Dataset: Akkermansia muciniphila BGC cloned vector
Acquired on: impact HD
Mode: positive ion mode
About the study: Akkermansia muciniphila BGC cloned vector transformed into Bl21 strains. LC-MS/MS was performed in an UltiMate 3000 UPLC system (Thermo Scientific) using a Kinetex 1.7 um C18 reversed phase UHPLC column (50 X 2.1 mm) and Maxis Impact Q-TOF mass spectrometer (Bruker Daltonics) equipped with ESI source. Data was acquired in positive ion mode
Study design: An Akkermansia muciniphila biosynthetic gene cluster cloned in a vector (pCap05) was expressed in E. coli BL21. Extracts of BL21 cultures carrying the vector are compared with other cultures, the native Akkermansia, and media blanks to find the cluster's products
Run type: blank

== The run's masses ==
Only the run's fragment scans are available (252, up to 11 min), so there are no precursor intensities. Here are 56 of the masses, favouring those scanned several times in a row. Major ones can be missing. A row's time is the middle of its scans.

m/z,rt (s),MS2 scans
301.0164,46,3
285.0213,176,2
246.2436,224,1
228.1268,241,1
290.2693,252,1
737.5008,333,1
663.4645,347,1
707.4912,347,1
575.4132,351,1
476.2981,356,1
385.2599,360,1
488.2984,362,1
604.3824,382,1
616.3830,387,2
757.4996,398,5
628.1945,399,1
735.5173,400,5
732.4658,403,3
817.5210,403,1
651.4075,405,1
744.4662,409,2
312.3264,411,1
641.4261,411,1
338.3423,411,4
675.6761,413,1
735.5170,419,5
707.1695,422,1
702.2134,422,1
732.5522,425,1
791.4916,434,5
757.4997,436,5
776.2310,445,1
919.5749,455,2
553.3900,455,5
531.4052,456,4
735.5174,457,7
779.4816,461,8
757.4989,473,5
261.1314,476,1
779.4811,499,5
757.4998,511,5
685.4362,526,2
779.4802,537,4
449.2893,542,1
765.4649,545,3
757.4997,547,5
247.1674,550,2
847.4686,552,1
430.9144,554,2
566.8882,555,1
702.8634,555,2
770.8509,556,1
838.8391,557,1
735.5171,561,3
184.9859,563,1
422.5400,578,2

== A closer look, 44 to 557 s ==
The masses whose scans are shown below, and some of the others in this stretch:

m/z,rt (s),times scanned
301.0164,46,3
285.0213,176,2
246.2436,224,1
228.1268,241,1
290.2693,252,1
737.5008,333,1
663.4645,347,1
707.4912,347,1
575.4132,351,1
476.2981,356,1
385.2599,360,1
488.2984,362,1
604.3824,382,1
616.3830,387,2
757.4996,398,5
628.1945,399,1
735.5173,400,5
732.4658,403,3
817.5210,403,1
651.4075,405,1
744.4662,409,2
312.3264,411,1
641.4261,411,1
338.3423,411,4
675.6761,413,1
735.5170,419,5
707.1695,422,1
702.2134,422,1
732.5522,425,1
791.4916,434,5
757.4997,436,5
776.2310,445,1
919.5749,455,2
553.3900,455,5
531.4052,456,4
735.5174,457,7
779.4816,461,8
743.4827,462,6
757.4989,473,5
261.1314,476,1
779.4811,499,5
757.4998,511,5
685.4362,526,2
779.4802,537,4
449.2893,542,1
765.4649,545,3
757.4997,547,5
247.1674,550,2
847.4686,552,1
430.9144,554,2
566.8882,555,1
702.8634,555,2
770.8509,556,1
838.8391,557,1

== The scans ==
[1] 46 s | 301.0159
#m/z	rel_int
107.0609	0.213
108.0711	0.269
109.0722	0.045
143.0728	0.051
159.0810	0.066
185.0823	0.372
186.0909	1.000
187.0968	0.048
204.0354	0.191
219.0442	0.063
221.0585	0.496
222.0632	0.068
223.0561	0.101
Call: Neutral losses: SO3 to 221.0585.

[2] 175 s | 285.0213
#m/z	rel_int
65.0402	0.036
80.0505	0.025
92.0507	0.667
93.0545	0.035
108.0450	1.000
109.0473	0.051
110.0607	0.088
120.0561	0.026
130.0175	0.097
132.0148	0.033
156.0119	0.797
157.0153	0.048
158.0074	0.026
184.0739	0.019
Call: [M+H]+, C10H9ClN4O2S, Nc1ccc(S(=O)(=O)Nc2ccc(Cl)nn2)cc1, Sulfachloropyridazine [level 2]. Belongs to Benzenoids > Benzene and substituted derivatives.
Fragment ions: 156.0119 C6H6NO2S+ (*S(=O)(=O)c1ccc(N)cc1); 130.0175 C4H5ClN3+ (*Nc1ccc(Cl)nn1); 120.0561 C6H6N3+; 110.0607 C6H8NO+; 108.0450 C6H6NO+; 92.0507 C6H6N+ (*c1ccc(N)cc1); 80.0505 C5H6N+

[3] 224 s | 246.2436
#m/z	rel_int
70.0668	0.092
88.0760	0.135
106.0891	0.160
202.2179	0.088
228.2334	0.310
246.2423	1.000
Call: The ion is C14H32NO2+. Estimated probability 1.00. Class: Fatty Acyls.
Fragment ions: 246.2423 C14H32NO2+ (precursor); 228.2334 C14H30NO+ (H2O lost); 202.2179 C12H28NO+ (C2H4O lost)

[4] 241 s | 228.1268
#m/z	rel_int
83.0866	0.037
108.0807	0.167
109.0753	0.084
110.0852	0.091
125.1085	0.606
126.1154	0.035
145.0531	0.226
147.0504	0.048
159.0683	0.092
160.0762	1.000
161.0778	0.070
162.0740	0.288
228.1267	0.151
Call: Fragments with one fitting formula: 125.1085 C7H13N2+, 108.0807 C7H10N+.

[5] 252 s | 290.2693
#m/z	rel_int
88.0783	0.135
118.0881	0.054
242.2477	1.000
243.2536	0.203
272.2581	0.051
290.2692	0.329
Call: Likely formula C16H35NO3 ([M+H]+, ion C16H36NO3+). Estimated probability 0.81. Class: Organonitrogen compounds.
Chance of each structure for C16H35NO3 [M+H]+: N,N-bis(2-hydroxyethyl)dodecan-1-amine oxide, CCCCCCCCCCCC[N+]([O-])(CCO)CCO: 46%; none of these: 54%
Fragment ions: 290.2692 C16H36NO3+ (precursor); 272.2581 C16H34NO2+ (H2O lost); 242.2477 C15H32NO+ (CH4O2 lost)

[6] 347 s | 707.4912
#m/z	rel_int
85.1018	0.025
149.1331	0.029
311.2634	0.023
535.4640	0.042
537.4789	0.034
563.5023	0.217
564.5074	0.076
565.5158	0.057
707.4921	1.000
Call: Fragments with one fitting formula: 149.1331 C11H17+, 85.1018 C6H13+.

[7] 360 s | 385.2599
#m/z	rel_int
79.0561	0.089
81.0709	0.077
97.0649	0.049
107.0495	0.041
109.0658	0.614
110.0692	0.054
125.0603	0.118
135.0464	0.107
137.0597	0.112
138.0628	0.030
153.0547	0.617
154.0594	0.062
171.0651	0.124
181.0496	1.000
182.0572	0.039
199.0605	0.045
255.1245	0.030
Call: Likely formula C21H36O6 ([M+H]+, ion C21H37O6+). Estimated probability 0.96.
Chance of each structure for C21H36O6 [M+H]+: tributyl cyclohexane-1,2,3-tricarboxylate, CCCCOC(=O)C1CCCC(C(=O)OCCCC)C1C(=O)OCCCC: 22%; tributyl cyclohexane-1,2,4-tricarboxylate, CCCCOC(=O)C1CCC(C(=O)OCCCC)C(C(=O)OCCCC)C1: 15%; tris(2-methylpropyl) cyclohexane-1,2,3-tricarboxylate, CC(C)COC(=O)C1CCCC(C(=O)OCC(C)C)C1C(=O)OCC(C)C: 9%; tributyl cyclohexane-1,3,5-tricarboxylate, CCCCOC(=O)C1CC(C(=O)OCCCC)CC(C(=O)OCCCC)C1: 6%; tris(2-methylpropyl) cyclohexane-1,2,4-tricarboxylate, CC(C)COC(=O)C1CCC(C(=O)OCC(C)C)C(C(=O)OCC(C)C)C1: 6%; none of these: 42%
Fragment ions: 199.0605 C9H11O5+; 181.0496 C9H9O4+; 171.0651 C8H11O4+; 153.0547 C8H9O3+; 137.0597 C8H9O2+; 125.0603 C7H9O2+; 109.0658 C7H9O+; 107.0495 C7H7O+; 97.0649 C6H9O+; 81.0709 C6H9+

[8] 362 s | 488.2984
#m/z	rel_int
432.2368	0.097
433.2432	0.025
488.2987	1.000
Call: Ion formula probably C26H43NNaO6+. Estimated probability 0.88.
Fragment ions: 488.2987 C26H43NNaO6+ (precursor); 433.2432 C22H36NNaO6+•; 432.2368 C22H35NNaO6+ (C4H8 lost)

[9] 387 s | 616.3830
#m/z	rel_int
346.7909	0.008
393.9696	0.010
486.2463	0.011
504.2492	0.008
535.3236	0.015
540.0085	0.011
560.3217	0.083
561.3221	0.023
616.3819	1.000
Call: Formula candidates: C28H59NO11P+, score 0.22. Neutral losses: C4H8 to 560.3217.

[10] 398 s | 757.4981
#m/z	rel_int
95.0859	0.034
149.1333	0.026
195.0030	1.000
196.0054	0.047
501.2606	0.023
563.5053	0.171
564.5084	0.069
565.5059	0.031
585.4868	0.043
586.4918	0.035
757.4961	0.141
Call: Likely formula C39H75O10P ([M+Na]+, ion C39H75NaO10P+). Estimated probability 0.96. Class: Glycerophospholipids.
Fragment ions: 757.4961 C39H75NaO10P+ (precursor); 585.4868 C36H66NaO4+; 195.0030 C3H9NaO6P+

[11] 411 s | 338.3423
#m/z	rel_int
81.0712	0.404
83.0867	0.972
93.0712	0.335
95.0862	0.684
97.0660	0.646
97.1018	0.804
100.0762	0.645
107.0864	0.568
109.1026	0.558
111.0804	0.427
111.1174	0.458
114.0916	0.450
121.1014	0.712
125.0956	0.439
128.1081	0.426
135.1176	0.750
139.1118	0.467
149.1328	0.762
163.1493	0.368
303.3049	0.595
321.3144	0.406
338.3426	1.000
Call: Likely formula C22H43NO ([M+H]+, ion C22H44NO+). Estimated probability 0.97. Class: Fatty Acyls.
Fragment ions: 338.3426 C22H44NO+ (precursor); 303.3049 C22H39+ (H2O + NH3 lost); 163.1493 C12H19+; 149.1328 C11H17+; 139.1118 C9H15O+; 135.1176 C10H15+; 128.1081 C7H14NO+; 125.0956 C8H13O+; 121.1014 C9H13+; 114.0916 C6H12NO+; 111.1174 C8H15+; 111.0804 C7H11O+; 109.1026 C8H13+; 107.0864 C8H11+; 100.0762 C5H10NO+; 97.1018 C7H13+; 97.0660 C6H9O+; 95.0862 C7H11+; 83.0867 C6H11+; 81.0712 C6H9+

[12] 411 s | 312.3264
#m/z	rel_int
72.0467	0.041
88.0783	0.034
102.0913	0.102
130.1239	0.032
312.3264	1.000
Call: Likely formula C20H41NO ([M+H]+, ion C20H42NO+). Estimated probability 0.88.
Chance of each structure for C20H41NO [M+H]+: Icosanamide, CCCCCCCCCCCCCCCCCCCC(N)=O: 35%; none of these: 65%
Fragment ions: 312.3264 C20H42NO+ (precursor); 130.1239 C7H16NO+; 102.0913 C5H12NO+

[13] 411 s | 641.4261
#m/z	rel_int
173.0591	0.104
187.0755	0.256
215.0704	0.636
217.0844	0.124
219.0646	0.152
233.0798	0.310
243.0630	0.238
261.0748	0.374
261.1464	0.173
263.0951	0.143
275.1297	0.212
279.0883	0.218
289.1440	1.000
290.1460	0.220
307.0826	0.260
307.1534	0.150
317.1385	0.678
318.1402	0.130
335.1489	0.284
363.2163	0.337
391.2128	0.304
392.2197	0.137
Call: Ion formula probably C35H61O10+. This ion alone may not settle the call. Estimated probability 0.65.
Fragment ions: 392.2197 C22H32O6+•; 363.2163 C21H31O5+; 335.1489 C18H23O6+; 317.1385 C18H21O5+; 307.0826 C15H15O7+; 289.1440 C17H21O4+; 279.0883 C14H15O6+; 275.1297 C16H19O4+; 215.0704 C13H11O3+; 187.0755 C12H11O2+

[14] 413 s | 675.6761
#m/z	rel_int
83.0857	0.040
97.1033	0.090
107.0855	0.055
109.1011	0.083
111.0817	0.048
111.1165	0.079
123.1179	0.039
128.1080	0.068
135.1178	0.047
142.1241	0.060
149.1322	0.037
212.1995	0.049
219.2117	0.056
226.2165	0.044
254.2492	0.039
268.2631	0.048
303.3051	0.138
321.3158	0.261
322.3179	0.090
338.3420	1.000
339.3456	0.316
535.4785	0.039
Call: Comes out with scan 11, and the two masses fit one molecule, C22H43NO, as [M+H]+ there and [2M+H]+ here. The ion is then C44H87N2O2+.
Fragment ions: 338.3420 C22H44NO+; 321.3158 C22H41O+; 303.3051 C22H39+; 268.2631 C17H34NO+; 226.2165 C14H28NO+; 219.2117 C16H27+; 142.1241 C8H16NO+; 135.1178 C10H15+; 128.1080 C7H14NO+; 111.1165 C8H15+; 111.0817 C7H11O+; 109.1011 C8H13+; 107.0855 C8H11+

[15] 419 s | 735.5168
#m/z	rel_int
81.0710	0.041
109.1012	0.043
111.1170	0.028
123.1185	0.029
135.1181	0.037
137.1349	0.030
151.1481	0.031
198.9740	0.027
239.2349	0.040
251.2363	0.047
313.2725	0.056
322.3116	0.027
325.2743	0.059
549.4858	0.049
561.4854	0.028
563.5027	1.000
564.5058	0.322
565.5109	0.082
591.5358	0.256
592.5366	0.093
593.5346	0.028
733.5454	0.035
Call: Likely formula C39H75O10P ([M+H]+, ion C39H76O10P+). Estimated probability 0.95. Class: Glycerophospholipids.
Fragment ions: 591.5358 C38H71O4+; 563.5027 C36H67O4+; 325.2743 C20H37O3+; 109.1012 C8H13+; 81.0710 C6H9+

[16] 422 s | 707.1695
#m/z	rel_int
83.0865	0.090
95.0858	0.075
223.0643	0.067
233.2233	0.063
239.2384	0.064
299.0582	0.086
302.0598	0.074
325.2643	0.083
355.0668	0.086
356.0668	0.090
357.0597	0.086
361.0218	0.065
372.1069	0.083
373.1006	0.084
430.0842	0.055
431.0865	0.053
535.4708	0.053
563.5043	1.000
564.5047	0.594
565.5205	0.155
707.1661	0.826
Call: Fragments with one fitting formula: 95.0858 C7H11+, 83.0865 C6H11+.

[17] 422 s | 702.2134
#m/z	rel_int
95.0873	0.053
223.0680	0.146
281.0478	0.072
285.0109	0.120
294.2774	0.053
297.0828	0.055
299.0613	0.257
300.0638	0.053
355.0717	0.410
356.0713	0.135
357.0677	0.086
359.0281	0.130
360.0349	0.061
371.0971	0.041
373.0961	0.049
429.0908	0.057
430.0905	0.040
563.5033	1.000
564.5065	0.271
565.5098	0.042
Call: Likely siloxane background ion. Estimated probability 0.95.

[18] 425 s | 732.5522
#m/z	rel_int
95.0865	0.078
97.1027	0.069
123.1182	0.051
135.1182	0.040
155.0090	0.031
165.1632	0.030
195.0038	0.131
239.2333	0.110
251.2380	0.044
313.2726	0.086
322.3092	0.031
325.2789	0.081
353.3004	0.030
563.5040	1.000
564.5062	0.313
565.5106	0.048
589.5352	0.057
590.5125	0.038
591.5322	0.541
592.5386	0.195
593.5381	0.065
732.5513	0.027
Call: [M+H]+ of PE 35:1, C40H78NO8P (rule-based lipid annotation).
Fragment ions: 732.5513 C40H79NO8P+ (precursor); 589.5352 C35H74O4P+; 563.5040 C36H67O4+; 251.2380 C17H31O+; 123.1182 C9H15+; 95.0865 C7H11+

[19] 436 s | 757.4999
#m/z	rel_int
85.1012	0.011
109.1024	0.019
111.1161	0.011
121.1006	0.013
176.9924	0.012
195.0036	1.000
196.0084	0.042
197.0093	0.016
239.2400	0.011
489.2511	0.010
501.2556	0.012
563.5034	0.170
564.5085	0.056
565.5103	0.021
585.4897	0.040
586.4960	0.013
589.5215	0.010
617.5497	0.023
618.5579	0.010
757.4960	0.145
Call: Likely formula C39H75O10P ([M+Na]+, ion C39H75NaO10P+). Estimated probability 0.96. Class: Glycerophospholipids.
Fragment ions: 757.4960 C39H75NaO10P+ (precursor); 195.0036 C3H9NaO6P+

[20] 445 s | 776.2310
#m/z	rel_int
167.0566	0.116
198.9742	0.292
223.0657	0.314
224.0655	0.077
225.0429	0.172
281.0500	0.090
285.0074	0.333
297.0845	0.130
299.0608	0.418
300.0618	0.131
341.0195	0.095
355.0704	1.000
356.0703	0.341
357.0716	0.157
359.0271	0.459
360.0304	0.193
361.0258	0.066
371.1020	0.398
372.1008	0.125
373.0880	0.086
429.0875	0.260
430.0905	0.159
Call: Likely siloxane background ion. Estimated probability 0.95.

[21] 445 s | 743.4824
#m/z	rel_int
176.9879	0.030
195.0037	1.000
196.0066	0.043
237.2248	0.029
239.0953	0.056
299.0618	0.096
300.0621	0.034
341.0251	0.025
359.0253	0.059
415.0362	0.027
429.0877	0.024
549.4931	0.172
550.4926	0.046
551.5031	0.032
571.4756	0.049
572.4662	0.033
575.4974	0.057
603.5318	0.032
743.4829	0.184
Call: Likely formula C38H73O10P ([M+Na]+, ion C38H73NaO10P+). Estimated probability 0.96. Class: Glycerophospholipids.
Fragment ions: 743.4829 C38H73NaO10P+ (precursor); 571.4756 C37H63O4+; 195.0037 C3H9NaO6P+

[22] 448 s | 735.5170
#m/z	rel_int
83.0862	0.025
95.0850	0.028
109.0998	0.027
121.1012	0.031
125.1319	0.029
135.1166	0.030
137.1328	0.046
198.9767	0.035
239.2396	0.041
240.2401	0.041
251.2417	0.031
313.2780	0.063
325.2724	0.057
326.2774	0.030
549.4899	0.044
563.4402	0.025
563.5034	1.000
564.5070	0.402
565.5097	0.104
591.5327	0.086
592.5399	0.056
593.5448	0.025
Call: Likely formula C39H75O10P ([M+H]+, ion C39H76O10P+). Estimated probability 0.97. Class: Glycerophospholipids.
Fragment ions: 563.5034 C36H67O4+; 549.4899 C35H65O4+; 137.1328 C10H17+

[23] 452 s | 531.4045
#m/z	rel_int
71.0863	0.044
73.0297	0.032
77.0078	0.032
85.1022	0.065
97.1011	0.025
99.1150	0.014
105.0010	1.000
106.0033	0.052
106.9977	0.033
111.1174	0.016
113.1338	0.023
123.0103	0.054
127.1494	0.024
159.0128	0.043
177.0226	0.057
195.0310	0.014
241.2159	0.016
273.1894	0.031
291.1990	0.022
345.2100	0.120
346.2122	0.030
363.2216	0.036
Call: Likely formula C30H58O5S ([M+H]+, ion C30H59O5S+). Estimated probability 1.00. Class: Carboxylic acids and derivatives.
Chance of each structure for C30H58O5S [M+H]+: Didodecyl 3,3'-sulphinylbispropionate, CCCCCCCCCCCCOC(=O)CC[S+]([O-])CCC(=O)OCCCCCCCCCCCC: 44%; CCCCCCCCCCCCOC(=O)CCSCCC(=O)OCCCCCCC(O)CCCCC: 4%; CCCCCCCCCCCCOC(=O)CCSCC(O)C(=O)OCCCCCCCCCCCC: 3%; CCCCCCCCCCCCOC(=O)CCSCCC(=O)OCCCCCCCCCCCCO (in silico): 3%; none of these: 46%
Fragment ions: 345.2100 C18H33O4S+; 177.0226 C6H9O4S+; 105.0010 C3H5O2S+; 85.1022 C6H13+; 71.0863 C5H11+

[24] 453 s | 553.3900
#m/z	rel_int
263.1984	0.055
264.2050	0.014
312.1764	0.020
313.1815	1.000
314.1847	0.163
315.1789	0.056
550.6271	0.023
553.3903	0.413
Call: Likely formula C30H58O5S ([M+Na]+, ion C30H58NaO5S+). Estimated probability 0.71.
Chance of each structure for C30H58O5S [M+Na]+: Didodecyl 3,3'-sulphinylbispropionate, CCCCCCCCCCCCOC(=O)CC[S+]([O-])CCC(=O)OCCCCCCCCCCCC: 37%; none of these: 63%
Fragment ions: 553.3903 C30H58NaO5S+ (precursor); 313.1815 C15H30NaO3S+; 263.1984 C15H28NaO2+

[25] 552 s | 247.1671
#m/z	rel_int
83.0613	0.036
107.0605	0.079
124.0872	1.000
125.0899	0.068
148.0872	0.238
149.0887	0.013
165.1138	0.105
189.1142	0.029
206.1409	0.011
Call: Ion formula probably C12H19N6+. Estimated probability 0.74.
Fragment ions: 165.1138 C8H13N4+ (C4H6N2 lost); 148.0872 C8H10N3+ (C4H9N3 lost); 124.0872 C6H10N3+; 107.0605 C6H7N2+

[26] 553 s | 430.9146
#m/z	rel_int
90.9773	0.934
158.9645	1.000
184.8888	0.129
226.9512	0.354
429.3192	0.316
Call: Likely salt cluster ion. Estimated probability 0.84.

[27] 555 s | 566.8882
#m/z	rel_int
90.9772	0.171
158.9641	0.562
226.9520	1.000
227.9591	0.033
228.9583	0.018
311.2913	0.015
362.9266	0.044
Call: Likely salt cluster ion. Estimated probability 0.80.

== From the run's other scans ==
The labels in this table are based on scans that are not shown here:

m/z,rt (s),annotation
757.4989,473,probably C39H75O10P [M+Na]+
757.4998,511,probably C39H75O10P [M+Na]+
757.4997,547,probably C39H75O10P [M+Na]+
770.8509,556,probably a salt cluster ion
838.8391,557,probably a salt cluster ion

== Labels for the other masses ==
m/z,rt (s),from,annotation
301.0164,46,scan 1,unknown
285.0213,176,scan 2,"putatively Sulfachloropyridazine, C10H9ClN4O2S [M+H]+, often an added standard"
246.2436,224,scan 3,C14H32NO2+
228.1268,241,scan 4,unknown
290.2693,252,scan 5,probably C16H35NO3 [M+H]+
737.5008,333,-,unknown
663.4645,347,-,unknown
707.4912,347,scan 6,unknown
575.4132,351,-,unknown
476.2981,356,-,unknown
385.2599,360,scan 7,probably C21H36O6 [M+H]+
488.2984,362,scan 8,tentatively C26H43NNaO6+
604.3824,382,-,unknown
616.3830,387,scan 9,unknown
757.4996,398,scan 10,probably C39H75O10P [M+Na]+
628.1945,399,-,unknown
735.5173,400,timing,probably [M+H]+ of the molecule that gives 757.4996 (C39H75O10P)
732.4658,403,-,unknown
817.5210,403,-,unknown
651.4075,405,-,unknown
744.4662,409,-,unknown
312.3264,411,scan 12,probably C20H41NO [M+H]+
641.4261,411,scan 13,tentatively C35H61O10+
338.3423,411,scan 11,probably C22H43NO [M+H]+
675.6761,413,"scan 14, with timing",probably [2M+H]+ of the molecule that gives 338.3423 (C22H43NO)
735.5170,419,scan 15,probably C39H75O10P [M+H]+
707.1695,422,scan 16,unknown
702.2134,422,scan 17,probably a siloxane background ion
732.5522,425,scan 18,"PE 35:1, C40H78NO8P [M+H]+"
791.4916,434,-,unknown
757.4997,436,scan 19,probably C39H75O10P [M+Na]+
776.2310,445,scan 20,probably a siloxane background ion
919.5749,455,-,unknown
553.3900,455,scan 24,probably C30H58O5S [M+Na]+
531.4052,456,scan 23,probably C30H58O5S [M+H]+
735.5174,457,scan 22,probably C39H75O10P [M+H]+
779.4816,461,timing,probably [M+2Na-H]+ of the molecule that gives 735.5174 (C39H75O10P)
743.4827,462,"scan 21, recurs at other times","probably C38H73O10P [M+Na]+ (perhaps background, or a peak's tail)"
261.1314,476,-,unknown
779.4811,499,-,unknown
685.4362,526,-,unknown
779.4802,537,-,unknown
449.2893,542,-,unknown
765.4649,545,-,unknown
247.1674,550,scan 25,tentatively C12H19N6+
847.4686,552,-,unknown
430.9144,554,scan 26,probably a salt cluster ion
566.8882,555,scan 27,probably a salt cluster ion
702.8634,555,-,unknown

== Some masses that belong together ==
- At 398 s, 2 masses probably come from one molecule, C39H75O10P: 757.4996 [M+Na]+ and 735.5173 [M+H]+.
- At 411 s, 2 masses probably come from one molecule, C22H43NO: 338.3423 [M+H]+ and 675.6761 [2M+H]+.
- At 457 s, 2 masses probably come from one molecule, C39H75O10P: 735.5174 [M+H]+ and 779.4816 [M+2Na-H]+.